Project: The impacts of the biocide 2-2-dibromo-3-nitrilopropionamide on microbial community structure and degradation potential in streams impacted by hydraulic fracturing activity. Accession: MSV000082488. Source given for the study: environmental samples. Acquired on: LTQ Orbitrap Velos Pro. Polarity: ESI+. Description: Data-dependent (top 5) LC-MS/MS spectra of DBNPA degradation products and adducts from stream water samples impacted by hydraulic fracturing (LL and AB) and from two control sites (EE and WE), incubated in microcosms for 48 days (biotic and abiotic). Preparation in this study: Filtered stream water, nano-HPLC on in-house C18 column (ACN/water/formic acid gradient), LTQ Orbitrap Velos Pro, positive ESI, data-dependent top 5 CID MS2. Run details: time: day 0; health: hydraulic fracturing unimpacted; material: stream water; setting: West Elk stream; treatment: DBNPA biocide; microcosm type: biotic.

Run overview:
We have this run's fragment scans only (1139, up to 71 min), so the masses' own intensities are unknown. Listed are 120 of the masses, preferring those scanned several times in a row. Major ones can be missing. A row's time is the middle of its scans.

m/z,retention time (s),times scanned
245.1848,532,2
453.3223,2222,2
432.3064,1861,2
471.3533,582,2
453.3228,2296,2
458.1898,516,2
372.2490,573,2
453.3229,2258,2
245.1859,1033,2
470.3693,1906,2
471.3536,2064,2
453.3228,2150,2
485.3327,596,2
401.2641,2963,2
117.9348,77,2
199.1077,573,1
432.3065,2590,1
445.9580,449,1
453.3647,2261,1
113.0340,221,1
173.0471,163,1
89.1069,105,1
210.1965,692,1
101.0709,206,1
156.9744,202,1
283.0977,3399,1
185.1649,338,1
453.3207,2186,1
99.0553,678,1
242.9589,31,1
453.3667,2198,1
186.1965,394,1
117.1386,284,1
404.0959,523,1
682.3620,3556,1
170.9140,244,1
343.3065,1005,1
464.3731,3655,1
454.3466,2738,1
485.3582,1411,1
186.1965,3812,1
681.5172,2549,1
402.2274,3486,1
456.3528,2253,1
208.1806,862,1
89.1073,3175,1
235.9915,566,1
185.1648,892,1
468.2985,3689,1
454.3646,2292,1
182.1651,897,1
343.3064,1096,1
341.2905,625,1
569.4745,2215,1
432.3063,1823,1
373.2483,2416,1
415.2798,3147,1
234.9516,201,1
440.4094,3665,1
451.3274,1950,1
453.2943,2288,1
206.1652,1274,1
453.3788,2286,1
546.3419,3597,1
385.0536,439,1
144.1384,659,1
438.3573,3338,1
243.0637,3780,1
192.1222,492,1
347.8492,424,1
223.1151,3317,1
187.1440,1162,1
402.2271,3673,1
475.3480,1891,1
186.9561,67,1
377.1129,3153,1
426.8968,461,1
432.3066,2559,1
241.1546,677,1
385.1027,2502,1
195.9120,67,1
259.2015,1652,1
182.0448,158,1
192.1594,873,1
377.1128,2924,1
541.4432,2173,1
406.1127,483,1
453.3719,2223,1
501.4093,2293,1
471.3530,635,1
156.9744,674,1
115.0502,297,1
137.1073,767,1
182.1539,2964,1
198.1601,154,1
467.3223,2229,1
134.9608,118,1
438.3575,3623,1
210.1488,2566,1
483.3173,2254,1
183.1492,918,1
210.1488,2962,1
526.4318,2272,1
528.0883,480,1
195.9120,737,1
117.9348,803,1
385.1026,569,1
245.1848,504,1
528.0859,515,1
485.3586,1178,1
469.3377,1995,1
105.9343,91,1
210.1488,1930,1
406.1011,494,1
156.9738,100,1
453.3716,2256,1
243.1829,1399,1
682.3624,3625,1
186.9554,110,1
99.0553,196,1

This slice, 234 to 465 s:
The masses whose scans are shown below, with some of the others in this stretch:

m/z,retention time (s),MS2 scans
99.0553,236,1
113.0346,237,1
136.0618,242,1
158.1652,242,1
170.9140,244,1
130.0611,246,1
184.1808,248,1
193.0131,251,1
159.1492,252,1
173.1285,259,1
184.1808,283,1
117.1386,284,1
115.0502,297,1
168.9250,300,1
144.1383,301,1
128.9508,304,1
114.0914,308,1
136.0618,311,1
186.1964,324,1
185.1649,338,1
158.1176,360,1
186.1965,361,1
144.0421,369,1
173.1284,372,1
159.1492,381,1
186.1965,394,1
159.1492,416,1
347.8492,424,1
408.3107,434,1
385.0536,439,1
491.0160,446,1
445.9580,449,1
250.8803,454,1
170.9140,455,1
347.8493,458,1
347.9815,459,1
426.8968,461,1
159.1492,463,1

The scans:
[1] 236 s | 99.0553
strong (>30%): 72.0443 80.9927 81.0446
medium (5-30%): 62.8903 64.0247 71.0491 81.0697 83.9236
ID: C4H7N2O+; most likely C4H6N2O as [M+H]+. No structure assigned. Estimated probability 0.88.
Peaks: 72.0443: C3H6NO+ loss of HCN; 81.0446: C4H5N2+ loss of H2O

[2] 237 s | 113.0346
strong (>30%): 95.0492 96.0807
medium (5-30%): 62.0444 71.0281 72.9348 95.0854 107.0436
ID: Composition C4H5N2O2+; not identified further. Some main peaks are unassigned, so the spectrum may be mixed.

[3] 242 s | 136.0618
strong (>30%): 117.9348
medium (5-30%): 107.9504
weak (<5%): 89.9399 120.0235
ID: Best ion formula, uncertain: C5H6N5+. Some main peaks are unassigned, so the spectrum may be mixed.

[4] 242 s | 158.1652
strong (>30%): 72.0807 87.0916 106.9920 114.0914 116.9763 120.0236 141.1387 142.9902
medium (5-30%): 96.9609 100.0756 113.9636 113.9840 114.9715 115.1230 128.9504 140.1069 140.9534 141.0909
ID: C8H20N3+; most likely C8H19N3 as [M+H]+. No structure assigned. Some main peaks are unassigned, so the spectrum may be mixed.

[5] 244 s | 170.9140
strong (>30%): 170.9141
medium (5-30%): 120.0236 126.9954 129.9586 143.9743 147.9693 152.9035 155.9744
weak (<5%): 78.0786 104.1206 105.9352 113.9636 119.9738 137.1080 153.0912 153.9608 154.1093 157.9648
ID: Neutral losses: H2O to 152.9035.

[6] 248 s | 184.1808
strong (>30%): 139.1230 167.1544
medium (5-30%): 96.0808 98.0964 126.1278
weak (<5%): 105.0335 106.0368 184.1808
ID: C10H22N3+; most likely C10H21N3 as [M+H]+. No structure assigned. Estimated probability 0.72.
Peaks: 96.0808: C6H10N+ loss of C4H12N2; 98.0964: C6H12N+ loss of C4H10N2; 126.1278: C8H16N+ loss of C2H6N2; 139.1230: C8H15N2+ loss of C2H7N; 167.1544: C10H19N2+ loss of NH3; 184.1808: precursor

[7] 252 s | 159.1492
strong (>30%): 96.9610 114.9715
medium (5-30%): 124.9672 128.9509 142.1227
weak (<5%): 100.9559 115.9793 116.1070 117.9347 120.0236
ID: C8H19N2O+; most likely C8H18N2O as [M+H]+. No structure assigned. Some main peaks are unassigned, so the spectrum may be mixed.

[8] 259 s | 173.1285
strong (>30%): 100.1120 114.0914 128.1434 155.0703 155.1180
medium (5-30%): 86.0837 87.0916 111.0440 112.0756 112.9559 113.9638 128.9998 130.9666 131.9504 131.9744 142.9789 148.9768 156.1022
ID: C8H17N2O2+; most likely C8H16N2O2 as [M+H]+. No structure assigned. Some main peaks are unassigned, so the spectrum may be mixed.

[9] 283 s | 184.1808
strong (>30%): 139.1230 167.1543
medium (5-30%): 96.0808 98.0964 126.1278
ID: C10H22N3+; most likely C10H21N3 as [M+H]+. No structure assigned. Estimated probability 0.72.
Peaks: 96.0808: C6H10N+ loss of C4H12N2; 98.0964: C6H12N+ loss of C4H10N2; 126.1278: C8H16N+ loss of C2H6N2; 139.1230: C8H15N2+ loss of C2H7N; 167.1543: C10H19N2+ loss of NH3

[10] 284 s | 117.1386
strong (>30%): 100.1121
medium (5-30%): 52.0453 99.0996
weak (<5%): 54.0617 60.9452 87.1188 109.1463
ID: C6H17N2+; most likely C6H16N2 as [M+H]+. No structure assigned. Estimated probability 0.99. Likely class: Organonitrogen compounds.
Peaks: 100.1121: C6H14N+ loss of NH3
Ranked candidates for C6H16N2 [M+H]+: 1,6-Hexanediamine, NCCCCCCN (47%); N',N'-diethylethane-1,2-diamine, CCN(CC)CCN (6%); 2-ethylbutane-1,3-diamine, CCC(CN)C(C)N (5%); none of these (42%)

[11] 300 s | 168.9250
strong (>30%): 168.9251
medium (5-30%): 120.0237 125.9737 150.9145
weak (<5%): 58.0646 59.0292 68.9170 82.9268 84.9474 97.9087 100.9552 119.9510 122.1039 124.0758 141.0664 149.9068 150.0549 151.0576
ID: Likely inorganic or metal-containing ion. A better scan would help confirm this. Estimated probability 0.78.

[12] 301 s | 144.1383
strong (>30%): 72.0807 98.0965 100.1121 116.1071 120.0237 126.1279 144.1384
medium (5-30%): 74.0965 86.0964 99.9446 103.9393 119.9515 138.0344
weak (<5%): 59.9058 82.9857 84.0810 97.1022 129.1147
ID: C8H18NO+; most likely C8H17NO as [M+H]+. No structure assigned. Estimated probability 0.97.
Peaks: 72.0807: C4H10N+ loss of C4H8O; 74.0965: C4H12N+ loss of C4H6O; 84.0810: C5H10N+ loss of C3H8O; 86.0964: C5H12N+ loss of C3H6O; 98.0965: C6H12N+ loss of C2H6O; 100.1121: C6H14N+ loss of C2H4O; 116.1071: C6H14NO+ loss of C2H4; 126.1279: C8H16N+ loss of H2O; 144.1384: precursor

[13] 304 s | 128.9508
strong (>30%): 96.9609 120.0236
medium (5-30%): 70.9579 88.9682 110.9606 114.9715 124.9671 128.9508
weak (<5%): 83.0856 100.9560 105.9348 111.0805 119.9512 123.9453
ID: Likely inorganic or metal-containing ion. Estimated probability 0.80.

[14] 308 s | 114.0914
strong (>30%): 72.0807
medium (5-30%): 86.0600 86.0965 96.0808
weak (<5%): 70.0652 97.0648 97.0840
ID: Composition C6H12NO+; not identified further. Estimated probability 1.00.
Peaks: 70.0652: C4H8N+ loss of C2H4O; 72.0807: C4H10N+ loss of C2H2O; 86.0600: C4H8NO+ loss of C2H4; 86.0965: C5H12N+ loss of CO; 96.0808: C6H10N+ loss of H2O

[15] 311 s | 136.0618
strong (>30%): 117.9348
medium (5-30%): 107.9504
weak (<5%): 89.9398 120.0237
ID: Best ion formula, uncertain: C5H6N5+. Some main peaks are unassigned, so the spectrum may be mixed.

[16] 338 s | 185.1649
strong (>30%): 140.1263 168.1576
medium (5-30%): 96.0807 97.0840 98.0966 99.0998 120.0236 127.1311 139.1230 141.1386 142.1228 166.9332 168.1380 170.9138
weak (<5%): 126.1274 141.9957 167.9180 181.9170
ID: Best ion formula, uncertain: C10H21N2O+. Some main peaks are unassigned, so the spectrum may be mixed.

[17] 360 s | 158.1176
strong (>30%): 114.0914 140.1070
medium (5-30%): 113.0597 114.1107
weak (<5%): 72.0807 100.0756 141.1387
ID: C8H16NO2+; most likely C8H15NO2 as [M+H]+. No structure assigned. Estimated probability 0.89.
Peaks: 72.0807: C4H10N+ loss of C4H6O2; 113.0597: C6H9O2+ loss of C2H7N; 114.0914: C6H12NO+ loss of C2H4O; 140.1070: C8H14NO+ loss of H2O

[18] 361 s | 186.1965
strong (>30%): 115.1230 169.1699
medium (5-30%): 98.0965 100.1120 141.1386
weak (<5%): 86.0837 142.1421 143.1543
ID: C10H24N3+; most likely C10H23N3 as [M+H]+. No structure assigned. Estimated probability 0.97.
Peaks: 98.0965: C6H12N+ loss of C4H12N2; 100.1120: C6H14N+ loss of C4H10N2; 115.1230: C6H15N2+ loss of C4H9N; 141.1386: C8H17N2+ loss of C2H7N; 143.1543: C8H19N2+ loss of C2H5N; 169.1699: C10H21N2+ loss of NH3

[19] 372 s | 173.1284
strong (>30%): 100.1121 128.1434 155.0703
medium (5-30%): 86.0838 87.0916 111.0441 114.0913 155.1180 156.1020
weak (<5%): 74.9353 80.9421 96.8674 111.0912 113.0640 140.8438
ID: C8H17N2O2+; most likely C8H16N2O2 as [M+H]+. No structure assigned. Some main peaks are unassigned, so the spectrum may be mixed.

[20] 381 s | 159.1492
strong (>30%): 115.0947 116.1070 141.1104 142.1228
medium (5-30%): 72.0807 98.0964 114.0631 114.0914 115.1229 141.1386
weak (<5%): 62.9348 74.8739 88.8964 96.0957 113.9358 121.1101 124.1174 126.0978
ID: C8H19N2O+; most likely C8H18N2O as [M+H]+. No structure assigned. Estimated probability 0.86.
Peaks: 72.0807: C4H10N+ loss of C4H9NO; 98.0964: C6H12N+ loss of C2H7NO; 114.0914: C6H12NO+ loss of C2H7N; 115.1229: C6H15N2+ loss of C2H4O; 116.1070: C6H14NO+ loss of C2H5N; 141.1386: C8H17N2+ loss of H2O; 142.1228: C8H16NO+ loss of NH3

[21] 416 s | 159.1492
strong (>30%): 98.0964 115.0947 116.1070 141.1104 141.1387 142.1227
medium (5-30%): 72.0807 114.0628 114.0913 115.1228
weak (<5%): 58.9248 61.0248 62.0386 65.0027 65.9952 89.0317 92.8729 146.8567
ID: C8H19N2O+; most likely C8H18N2O as [M+H]+. No structure assigned. Estimated probability 0.92.
Peaks: 72.0807: C4H10N+ loss of C4H9NO; 98.0964: C6H12N+ loss of C2H7NO; 114.0913: C6H12NO+ loss of C2H7N; 115.1228: C6H15N2+ loss of C2H4O; 116.1070: C6H14NO+ loss of C2H5N; 141.1387: C8H17N2+ loss of H2O; 142.1227: C8H16NO+ loss of NH3

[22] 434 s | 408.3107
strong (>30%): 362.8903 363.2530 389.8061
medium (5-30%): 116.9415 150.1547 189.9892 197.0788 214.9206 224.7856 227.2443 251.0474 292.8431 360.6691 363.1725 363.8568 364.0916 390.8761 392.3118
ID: Best ion formula, uncertain: C24H42NO4+. Some main peaks are unassigned, so the spectrum may be mixed.

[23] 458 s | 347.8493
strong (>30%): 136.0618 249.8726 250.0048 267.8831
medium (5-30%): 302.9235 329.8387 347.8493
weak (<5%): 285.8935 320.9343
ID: Neutral losses: H2O to 329.8387, HPO3 to 267.8831, H3PO4 to 249.8726.

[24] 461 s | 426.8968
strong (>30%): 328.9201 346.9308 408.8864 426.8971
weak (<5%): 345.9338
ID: Likely inorganic or metal-containing ion. Estimated probability 0.80.

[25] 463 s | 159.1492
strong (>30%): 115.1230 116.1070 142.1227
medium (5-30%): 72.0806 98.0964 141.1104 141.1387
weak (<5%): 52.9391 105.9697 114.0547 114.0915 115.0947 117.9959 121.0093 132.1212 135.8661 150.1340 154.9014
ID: C8H19N2O+; most likely C8H18N2O as [M+H]+. No structure assigned. Estimated probability 0.96.
Peaks: 72.0806: C4H10N+ loss of C4H9NO; 98.0964: C6H12N+ loss of C2H7NO; 114.0915: C6H12NO+ loss of C2H7N; 115.1230: C6H15N2+ loss of C2H4O; 116.1070: C6H14NO+ loss of C2H5N; 141.1387: C8H17N2+ loss of H2O; 142.1227: C8H16NO+ loss of NH3

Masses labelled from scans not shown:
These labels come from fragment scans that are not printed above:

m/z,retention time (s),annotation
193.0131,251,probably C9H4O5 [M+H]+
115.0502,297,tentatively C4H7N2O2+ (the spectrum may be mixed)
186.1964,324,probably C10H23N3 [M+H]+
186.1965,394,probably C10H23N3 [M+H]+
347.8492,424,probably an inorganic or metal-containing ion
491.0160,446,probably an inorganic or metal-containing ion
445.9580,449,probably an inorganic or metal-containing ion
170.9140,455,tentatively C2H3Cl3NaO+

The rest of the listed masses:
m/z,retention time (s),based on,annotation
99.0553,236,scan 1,probably C4H6N2O [M+H]+
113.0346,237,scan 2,probably C4H5N2O2+ (the spectrum may be mixed)
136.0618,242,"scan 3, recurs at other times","tentatively C5H6N5+ (the spectrum may be mixed) (perhaps background, or a peak's tail)"
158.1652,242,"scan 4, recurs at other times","probably C8H19N3 [M+H]+ (the spectrum may be mixed) (perhaps background, or a peak's tail)"
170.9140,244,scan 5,not assigned
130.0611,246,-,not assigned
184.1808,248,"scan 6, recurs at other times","probably C10H21N3 [M+H]+ (perhaps background, or a peak's tail)"
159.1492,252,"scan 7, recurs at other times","probably C8H18N2O [M+H]+ (the spectrum may be mixed) (perhaps background, or a peak's tail)"
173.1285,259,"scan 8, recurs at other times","probably C8H16N2O2 [M+H]+ (the spectrum may be mixed) (perhaps background, or a peak's tail)"
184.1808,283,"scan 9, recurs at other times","probably C10H21N3 [M+H]+ (perhaps background, or a peak's tail)"
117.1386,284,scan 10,probably C6H16N2 [M+H]+
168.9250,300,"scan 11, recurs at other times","probably an inorganic or metal-containing ion (perhaps background, or a peak's tail)"
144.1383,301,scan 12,probably C8H17NO [M+H]+
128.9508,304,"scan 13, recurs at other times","probably an inorganic or metal-containing ion (perhaps background, or a peak's tail)"
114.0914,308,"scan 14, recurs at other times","C6H12NO+ (perhaps background, or a peak's tail)"
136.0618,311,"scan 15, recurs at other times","tentatively C5H6N5+ (the spectrum may be mixed) (perhaps background, or a peak's tail)"
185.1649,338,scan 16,tentatively C10H21N2O+ (the spectrum may be mixed)
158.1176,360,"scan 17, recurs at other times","probably C8H15NO2 [M+H]+ (perhaps background, or a peak's tail)"
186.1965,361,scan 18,probably C10H23N3 [M+H]+
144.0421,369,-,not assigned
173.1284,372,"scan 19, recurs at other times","probably C8H16N2O2 [M+H]+ (the spectrum may be mixed) (perhaps background, or a peak's tail)"
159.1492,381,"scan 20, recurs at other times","probably C8H18N2O [M+H]+ (perhaps background, or a peak's tail)"
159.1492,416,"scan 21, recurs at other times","probably C8H18N2O [M+H]+ (perhaps background, or a peak's tail)"
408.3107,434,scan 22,tentatively C24H42NO4+ (the spectrum may be mixed)
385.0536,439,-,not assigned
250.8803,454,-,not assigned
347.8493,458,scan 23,not assigned
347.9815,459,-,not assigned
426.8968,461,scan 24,probably an inorganic or metal-containing ion
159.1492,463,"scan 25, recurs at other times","probably C8H18N2O [M+H]+ (perhaps background, or a peak's tail)"